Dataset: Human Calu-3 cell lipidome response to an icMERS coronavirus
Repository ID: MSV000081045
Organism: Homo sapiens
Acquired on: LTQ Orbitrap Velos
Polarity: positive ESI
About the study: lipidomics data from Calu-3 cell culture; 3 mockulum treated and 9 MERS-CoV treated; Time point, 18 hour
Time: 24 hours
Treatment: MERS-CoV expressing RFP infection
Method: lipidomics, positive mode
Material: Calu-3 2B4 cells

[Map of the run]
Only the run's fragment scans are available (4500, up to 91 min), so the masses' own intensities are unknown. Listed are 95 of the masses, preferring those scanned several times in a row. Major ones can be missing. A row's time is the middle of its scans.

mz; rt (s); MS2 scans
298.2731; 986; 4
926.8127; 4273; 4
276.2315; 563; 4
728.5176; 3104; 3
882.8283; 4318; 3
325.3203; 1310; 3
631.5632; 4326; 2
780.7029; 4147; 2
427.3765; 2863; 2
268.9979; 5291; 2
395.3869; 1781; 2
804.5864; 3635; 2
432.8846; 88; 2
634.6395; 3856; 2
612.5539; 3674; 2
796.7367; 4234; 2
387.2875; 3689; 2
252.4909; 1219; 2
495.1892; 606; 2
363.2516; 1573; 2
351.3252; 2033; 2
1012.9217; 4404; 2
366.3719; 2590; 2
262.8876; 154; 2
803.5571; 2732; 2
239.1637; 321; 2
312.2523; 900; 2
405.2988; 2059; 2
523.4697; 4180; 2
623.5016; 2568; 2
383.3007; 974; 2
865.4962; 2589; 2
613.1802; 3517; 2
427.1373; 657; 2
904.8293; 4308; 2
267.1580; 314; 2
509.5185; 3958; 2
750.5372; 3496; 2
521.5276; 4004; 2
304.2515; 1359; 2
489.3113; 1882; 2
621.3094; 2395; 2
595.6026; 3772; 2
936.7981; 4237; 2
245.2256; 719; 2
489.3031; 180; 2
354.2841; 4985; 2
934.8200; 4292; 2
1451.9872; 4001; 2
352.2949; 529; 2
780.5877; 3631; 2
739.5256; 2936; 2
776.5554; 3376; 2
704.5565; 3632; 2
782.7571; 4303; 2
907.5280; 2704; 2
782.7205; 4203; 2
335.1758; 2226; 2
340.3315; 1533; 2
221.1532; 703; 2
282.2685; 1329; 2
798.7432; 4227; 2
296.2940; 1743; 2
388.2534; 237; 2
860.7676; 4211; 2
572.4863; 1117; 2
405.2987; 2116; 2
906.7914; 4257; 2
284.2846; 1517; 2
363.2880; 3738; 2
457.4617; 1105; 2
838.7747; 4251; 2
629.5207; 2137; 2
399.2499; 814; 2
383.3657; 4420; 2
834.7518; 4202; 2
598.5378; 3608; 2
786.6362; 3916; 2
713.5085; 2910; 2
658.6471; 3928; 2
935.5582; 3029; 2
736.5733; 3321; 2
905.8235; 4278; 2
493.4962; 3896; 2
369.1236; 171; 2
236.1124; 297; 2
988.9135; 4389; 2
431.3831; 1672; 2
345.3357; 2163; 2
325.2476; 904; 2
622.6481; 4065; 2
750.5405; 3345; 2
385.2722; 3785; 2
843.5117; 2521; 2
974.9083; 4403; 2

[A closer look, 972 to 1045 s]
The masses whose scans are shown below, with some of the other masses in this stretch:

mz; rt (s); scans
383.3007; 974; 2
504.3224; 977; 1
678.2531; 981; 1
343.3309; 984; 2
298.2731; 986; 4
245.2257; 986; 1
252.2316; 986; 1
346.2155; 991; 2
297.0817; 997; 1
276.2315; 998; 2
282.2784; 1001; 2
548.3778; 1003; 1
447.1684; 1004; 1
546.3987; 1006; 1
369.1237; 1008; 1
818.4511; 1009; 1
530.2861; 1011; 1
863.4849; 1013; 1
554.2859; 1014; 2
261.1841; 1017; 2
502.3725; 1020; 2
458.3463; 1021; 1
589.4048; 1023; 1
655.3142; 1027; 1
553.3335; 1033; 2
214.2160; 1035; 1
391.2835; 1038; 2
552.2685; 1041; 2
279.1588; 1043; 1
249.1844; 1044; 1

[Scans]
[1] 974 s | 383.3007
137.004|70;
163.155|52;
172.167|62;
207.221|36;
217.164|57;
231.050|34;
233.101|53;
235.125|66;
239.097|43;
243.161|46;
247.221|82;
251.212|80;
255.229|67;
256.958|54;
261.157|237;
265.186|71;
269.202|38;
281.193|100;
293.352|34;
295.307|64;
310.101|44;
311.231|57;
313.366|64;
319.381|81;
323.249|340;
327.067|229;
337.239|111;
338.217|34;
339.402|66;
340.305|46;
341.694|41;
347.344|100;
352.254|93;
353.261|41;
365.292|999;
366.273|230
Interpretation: Ion formula probably C20H39N4O3+.
Peak formulas, by exact mass: 163.155 = C6H19N4O+; 251.212 = C15H27N2O+ (C5H12N2O2 lost); 311.231 = C17H31N2O3+ (C3H8N2 lost); 365.292 = C20H37N4O2+ (H2O lost); 366.273 = C20H36N3O3+ (NH3 lost)

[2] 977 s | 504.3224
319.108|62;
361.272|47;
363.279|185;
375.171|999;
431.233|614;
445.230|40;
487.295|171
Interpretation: Ion formula probably C29H47NO4P+.
Peak formulas, by exact mass: 319.108 = C17H20O4P+ (C12H27N lost); 375.171 = C21H28O4P+ (C8H19N lost); 431.233 = C25H36O4P+ (C4H11N lost); 487.295 = C29H44O4P+ (NH3 lost)
Ranked candidates for C29H43O4P [M+NH4]+: CC(C)(C)c1cc2c(c(C(C)(C)C)c1)OP(=O)(O)Oc1c(cc(C(C)(C)C)cc1C(C)(C)C)C2: 47%; other: 53%

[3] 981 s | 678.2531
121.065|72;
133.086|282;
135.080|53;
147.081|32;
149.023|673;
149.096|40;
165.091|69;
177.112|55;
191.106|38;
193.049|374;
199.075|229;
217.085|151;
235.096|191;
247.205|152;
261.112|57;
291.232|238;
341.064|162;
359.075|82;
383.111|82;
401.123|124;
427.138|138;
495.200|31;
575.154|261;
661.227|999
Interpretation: Ion C36H40NO12+, likely [M+NH4]+ of C36H36O12; structure open.
Peak formulas, by exact mass: 121.065 = C8H9O+; 133.086 = C6H13O3+; 135.080 = C9H11O+; 149.023 = C8H5O3+; 165.091 = C10H13O2+; 177.112 = C8H17O4+; 193.049 = C10H9O4+; 199.075 = C13H11O2+; 217.085 = C13H13O3+; 235.096 = C13H15O4+; 247.205 = C17H27O+; 261.112 = C15H17O4+; 291.232 = C19H31O2+; 341.064 = C18H13O7+; 359.075 = C18H15O8+; 383.111 = C21H19O7+; 401.123 = C21H21O8+; 427.138 = C23H23O8+; 575.154 = C31H27O11+ (C5H13NO lost); 661.227 = C36H37O12+ (NH3 lost)
Ranked candidates for C36H36O12 [M+NH4]+: CC1(C)COC(=O)c2ccc(cc2)C(=O)OCCOC(=O)c2ccc(cc2)C(=O)OCC(C)(C)COC(=O)c2ccc(cc2)C(=O)OC1 (in silico): 6%; CC1(C)COC(=O)c2cccc(c2)C(=O)OCCOC(=O)c2cccc(c2)C(=O)OCC(C)(C)COC(=O)c2cccc(c2)C(=O)OC1 (in silico): 5%; other: 89%

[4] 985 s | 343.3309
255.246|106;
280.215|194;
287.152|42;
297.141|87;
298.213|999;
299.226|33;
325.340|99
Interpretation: Ion formula probably C20H43N2O2+. This scan alone may not settle the call. Some main peaks are unassigned, so the spectrum may be mixed.

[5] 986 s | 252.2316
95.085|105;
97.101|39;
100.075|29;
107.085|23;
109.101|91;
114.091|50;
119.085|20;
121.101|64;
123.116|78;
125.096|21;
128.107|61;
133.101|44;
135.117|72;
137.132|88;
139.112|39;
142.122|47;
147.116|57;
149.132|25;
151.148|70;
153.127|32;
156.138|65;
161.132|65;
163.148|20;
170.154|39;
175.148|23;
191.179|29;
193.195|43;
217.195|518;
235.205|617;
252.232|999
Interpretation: Ion C16H30NO+, likely [M+H]+ of C16H29NO; structure open.
Peak formulas, by exact mass: 95.085 = C7H11+ (C9H19NO lost); 97.101 = C7H13+ (C9H17NO lost); 100.075 = C5H10NO+ (C11H20 lost); 109.101 = C8H13+ (C8H17NO lost); 114.091 = C6H12NO+ (C10H18 lost); 121.101 = C9H13+ (C7H17NO lost); 123.116 = C9H15+ (C7H15NO lost); 128.107 = C7H14NO+ (C9H16 lost); 133.101 = C10H13+; 135.117 = C10H15+ (C6H15NO lost); 137.132 = C10H17+ (C6H13NO lost); 139.112 = C9H15O+ (C7H15N lost); 142.122 = C8H16NO+ (C8H14 lost); 149.132 = C11H17+ (C5H13NO lost); 151.148 = C11H19+ (C5H11NO lost); 153.127 = C10H17O+ (C6H13N lost); 156.138 = C9H18NO+ (C7H12 lost); 170.154 = C10H20NO+ (C6H10 lost); 191.179 = C14H23+ (C2H7NO lost); 193.195 = C14H25+ (C2H5NO lost); 217.195 = C16H25+ (H2O + NH3 lost); 235.205 = C16H27O+ (NH3 lost); 252.232 = C16H30NO+ precursor

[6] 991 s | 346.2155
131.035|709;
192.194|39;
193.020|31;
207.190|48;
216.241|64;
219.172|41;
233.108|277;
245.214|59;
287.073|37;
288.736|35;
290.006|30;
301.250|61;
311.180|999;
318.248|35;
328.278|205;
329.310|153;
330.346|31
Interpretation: Ion formula probably C24H28NO+. This scan alone may not settle the call.
Peak formulas, by exact mass: 311.180 = C24H23+ (H2O + NH3 lost)

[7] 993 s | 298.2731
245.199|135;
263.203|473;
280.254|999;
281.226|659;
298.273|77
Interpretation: The ion is C18H36NO2+. This scan alone may not settle the call. Some main peaks are unassigned, so the spectrum may be mixed.

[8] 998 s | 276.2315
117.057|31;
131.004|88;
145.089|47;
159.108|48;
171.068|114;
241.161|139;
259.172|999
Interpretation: The ion is C18H30NO+. This scan alone may not settle the call. Some main peaks are unassigned, so the spectrum may be mixed.

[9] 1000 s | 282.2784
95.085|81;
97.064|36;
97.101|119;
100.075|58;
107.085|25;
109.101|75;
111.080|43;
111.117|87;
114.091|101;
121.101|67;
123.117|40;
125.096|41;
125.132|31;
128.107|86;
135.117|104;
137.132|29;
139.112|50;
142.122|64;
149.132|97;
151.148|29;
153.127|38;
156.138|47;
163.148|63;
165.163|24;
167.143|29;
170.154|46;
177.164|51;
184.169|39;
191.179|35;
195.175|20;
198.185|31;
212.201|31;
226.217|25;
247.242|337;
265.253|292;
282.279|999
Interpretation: Tentatively the lipid FA 18:1 amide (C18H35NO, [M+H]+).
Peak formulas, by exact mass: 95.085 = C7H11+ (C11H25NO lost); 97.064 = C6H9O+ (C12H27N lost); 97.101 = C7H13+ (C11H23NO lost); 100.075 = C5H10NO+ (C13H26 lost); 107.085 = C8H11+; 109.101 = C8H13+ (C10H23NO lost); 111.080 = C7H11O+ (C11H25N lost); 111.117 = C8H15+ (C10H21NO lost); 114.091 = C6H12NO+ (C12H24 lost); 121.101 = C9H13+; 123.117 = C9H15+ (C9H21NO lost); 125.096 = C8H13O+ (C10H23N lost); 125.132 = C9H17+ (C9H19NO lost); 128.107 = C7H14NO+ (C11H22 lost); 135.117 = C10H15+; 137.132 = C10H17+ (C8H19NO lost); 139.112 = C9H15O+ (C9H21N lost); 142.122 = C8H16NO+ (C10H20 lost); 149.132 = C11H17+; 151.148 = C11H19+ (C7H17NO lost); 153.127 = C10H17O+ (C8H19N lost); 156.138 = C9H18NO+ (C9H18 lost); 165.163 = C12H21+ (C6H15NO lost); 167.143 = C11H19O+ (C7H17N lost); 170.154 = C10H20NO+ (C8H16 lost); 184.169 = C11H22NO+ (C7H14 lost); 195.175 = C13H23O+ (C5H13N lost); 198.185 = C12H24NO+ (C6H12 lost); 212.201 = C13H26NO+ (C5H10 lost); 226.217 = C14H28NO+ (C4H8 lost); 247.242 = C18H31+ (H2O + NH3 lost); 265.253 = C18H33O+ (NH3 lost); 282.279 = C18H36NO+ precursor

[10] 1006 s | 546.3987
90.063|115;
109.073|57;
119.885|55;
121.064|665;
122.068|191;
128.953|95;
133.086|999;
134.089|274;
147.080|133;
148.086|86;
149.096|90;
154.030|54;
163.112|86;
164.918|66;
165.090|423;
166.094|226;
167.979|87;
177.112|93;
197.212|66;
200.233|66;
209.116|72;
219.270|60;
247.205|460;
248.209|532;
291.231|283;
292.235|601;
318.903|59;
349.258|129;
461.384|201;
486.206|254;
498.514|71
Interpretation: Ion C29H56NO8+, likely [M+NH4]+ of C29H52O8; structure open.
Peak formulas, by exact mass: 121.064 = C8H9O+; 147.080 = C10H11O+; 149.096 = C10H13O+; 163.112 = C11H15O+; 165.090 = C10H13O2+; 209.116 = C12H17O3+; 247.205 = C17H27O+; 291.231 = C19H31O2+; 349.258 = C18H37O6+ (C11H19NO2 lost); 461.384 = C26H53O6+ (C3H3NO2 lost)
Ranked candidates for C29H52O8 [M+NH4]+: CCCCCCCCCc1ccc(OCCOCCOCCOCCOCCOCCOCCO)cc1: 35%; CCCCCCC(C)(C)c1ccc(OCCOCCOCCOCCOCCOCCOCCO)cc1: 15%; other: 50%

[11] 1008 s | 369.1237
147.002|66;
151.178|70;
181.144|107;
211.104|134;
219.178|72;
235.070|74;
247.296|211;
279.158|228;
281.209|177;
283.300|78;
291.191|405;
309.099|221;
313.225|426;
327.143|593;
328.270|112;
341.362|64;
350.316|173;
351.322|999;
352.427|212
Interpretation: Ion formula probably C21H22O4P+. This scan alone may not settle the call.

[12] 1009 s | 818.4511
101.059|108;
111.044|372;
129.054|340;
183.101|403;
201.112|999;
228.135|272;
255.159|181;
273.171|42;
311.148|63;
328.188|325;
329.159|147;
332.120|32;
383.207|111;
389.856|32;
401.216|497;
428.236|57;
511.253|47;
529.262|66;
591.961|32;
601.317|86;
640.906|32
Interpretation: [M+NH4]+ of C40H64O16; best candidate, uncertain: O=C1CCCCC(=O)OCCCCOC(=O)CCCCC(=O)OCCCCOC(=O)CCCCC(=O)OCCCCOC(=O)CCCCC(=O)OCCCCO1.
Peak formulas, by exact mass: 101.059 = C5H9O2+; 111.044 = C6H7O2+; 129.054 = C6H9O3+; 183.101 = C10H15O3+; 201.112 = C10H17O4+; 255.159 = C14H23O4+; 311.148 = C16H23O6+; 328.188 = C17H28O6+•; 329.159 = C16H25O7+; 383.207 = C20H31O7+; 401.216 = C20H33O8+; 428.236 = C32H30N+; 511.253 = C26H39O10+; 529.262 = C26H41O11+
Ranked candidates for C40H64O16 [M+NH4]+: O=C1CCCCC(=O)OCCCCOC(=O)CCCCC(=O)OCCCCOC(=O)CCCCC(=O)OCCCCOC(=O)CCCCC(=O)OCCCCO1: 59%; other: 41%

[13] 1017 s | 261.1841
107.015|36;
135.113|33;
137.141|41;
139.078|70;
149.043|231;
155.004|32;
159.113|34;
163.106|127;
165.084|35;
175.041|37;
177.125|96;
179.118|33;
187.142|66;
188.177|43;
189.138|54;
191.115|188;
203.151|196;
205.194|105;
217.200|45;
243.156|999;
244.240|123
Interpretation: The ion is C17H25O2+. This scan alone may not settle the call. Some main peaks are unassigned, so the spectrum may be mixed.

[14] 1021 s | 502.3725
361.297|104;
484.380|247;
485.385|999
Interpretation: The ion is C27H52NO7+. This scan alone may not settle the call. Some main peaks are unassigned, so the spectrum may be mixed.

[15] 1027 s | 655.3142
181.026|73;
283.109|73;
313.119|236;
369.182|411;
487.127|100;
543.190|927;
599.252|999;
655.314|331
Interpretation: Neutral losses: C4H8 to 599.252. Candidate ion formulas, none certain: C40H44N2NaO5+ 0.19. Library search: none.

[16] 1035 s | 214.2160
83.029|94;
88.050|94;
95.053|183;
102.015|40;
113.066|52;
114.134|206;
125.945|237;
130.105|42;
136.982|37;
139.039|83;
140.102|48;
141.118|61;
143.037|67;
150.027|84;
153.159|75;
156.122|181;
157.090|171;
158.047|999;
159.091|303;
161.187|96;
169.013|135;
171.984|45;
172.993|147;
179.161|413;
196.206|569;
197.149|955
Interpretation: Ion formula probably C13H28NO+.

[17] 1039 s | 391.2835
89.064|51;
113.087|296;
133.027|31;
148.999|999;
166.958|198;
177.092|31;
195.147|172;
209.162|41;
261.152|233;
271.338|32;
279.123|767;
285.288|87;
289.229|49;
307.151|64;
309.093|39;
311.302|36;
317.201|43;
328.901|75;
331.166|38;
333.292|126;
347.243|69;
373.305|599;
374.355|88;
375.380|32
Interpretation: Ion formula probably C24H39O4+. This scan alone may not settle the call. Some main peaks are unassigned, so the spectrum may be mixed.

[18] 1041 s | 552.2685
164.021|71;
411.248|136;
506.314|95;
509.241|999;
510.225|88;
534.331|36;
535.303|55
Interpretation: The ion is C26H44NNaO8P+. This scan alone may not settle the call. Some main peaks are unassigned, so the spectrum may be mixed.

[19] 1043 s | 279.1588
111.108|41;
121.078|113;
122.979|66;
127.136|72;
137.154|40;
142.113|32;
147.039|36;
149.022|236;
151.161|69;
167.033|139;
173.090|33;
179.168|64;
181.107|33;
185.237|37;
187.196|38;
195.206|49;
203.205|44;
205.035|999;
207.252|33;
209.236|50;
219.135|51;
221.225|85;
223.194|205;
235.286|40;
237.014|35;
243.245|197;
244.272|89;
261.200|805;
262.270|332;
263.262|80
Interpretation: The ion is C16H23O4+. This scan alone may not settle the call. Some main peaks are unassigned, so the spectrum may be mixed.

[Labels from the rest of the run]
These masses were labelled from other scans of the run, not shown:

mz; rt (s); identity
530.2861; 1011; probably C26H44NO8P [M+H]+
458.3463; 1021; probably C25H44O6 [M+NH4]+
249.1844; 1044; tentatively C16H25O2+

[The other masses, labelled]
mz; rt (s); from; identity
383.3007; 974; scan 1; tentatively C20H39N4O3+
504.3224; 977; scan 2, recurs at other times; tentatively C29H47NO4P+ (perhaps background, or a peak's tail)
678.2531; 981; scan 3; probably C36H36O12 [M+NH4]+
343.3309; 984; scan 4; tentatively C20H43N2O2+ (the spectrum may be mixed)
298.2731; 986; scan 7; probably C18H36NO2+ (the spectrum may be mixed)
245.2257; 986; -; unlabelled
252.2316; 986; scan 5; probably C16H29NO [M+H]+
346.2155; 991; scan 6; tentatively C24H28NO+
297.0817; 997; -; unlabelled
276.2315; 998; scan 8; probably C18H30NO+ (the spectrum may be mixed)
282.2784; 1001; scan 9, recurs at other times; tentatively FA 18:1 amide, C18H35NO [M+H]+, usually a lab contaminant (perhaps background, or a peak's tail)
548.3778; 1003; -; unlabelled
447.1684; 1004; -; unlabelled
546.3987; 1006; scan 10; probably C29H52O8 [M+NH4]+
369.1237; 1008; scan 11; tentatively C21H22O4P+
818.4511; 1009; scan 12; tentatively O=C1CCCCC(=O)OCCCCOC(=O)CCCCC(=O)OCCCCOC(=O)CCCCC(=O)OCCCCOC(=O)CCCCC(=O)OCCCCO1, C40H64O16 [M+NH4]+, usually a lab contaminant
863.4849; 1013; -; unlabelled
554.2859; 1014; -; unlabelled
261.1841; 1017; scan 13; probably C17H25O2+ (the spectrum may be mixed)
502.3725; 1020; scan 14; probably C27H52NO7+ (the spectrum may be mixed)
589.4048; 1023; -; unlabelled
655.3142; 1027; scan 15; unlabelled
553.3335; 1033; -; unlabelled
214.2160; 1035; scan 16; tentatively C13H28NO+
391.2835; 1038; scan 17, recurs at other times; tentatively C24H39O4+ (the spectrum may be mixed) (perhaps background, or a peak's tail)
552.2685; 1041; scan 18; probably C26H44NNaO8P+ (the spectrum may be mixed)
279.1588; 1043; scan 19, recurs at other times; probably C16H23O4+ (the spectrum may be mixed) (perhaps background, or a peak's tail)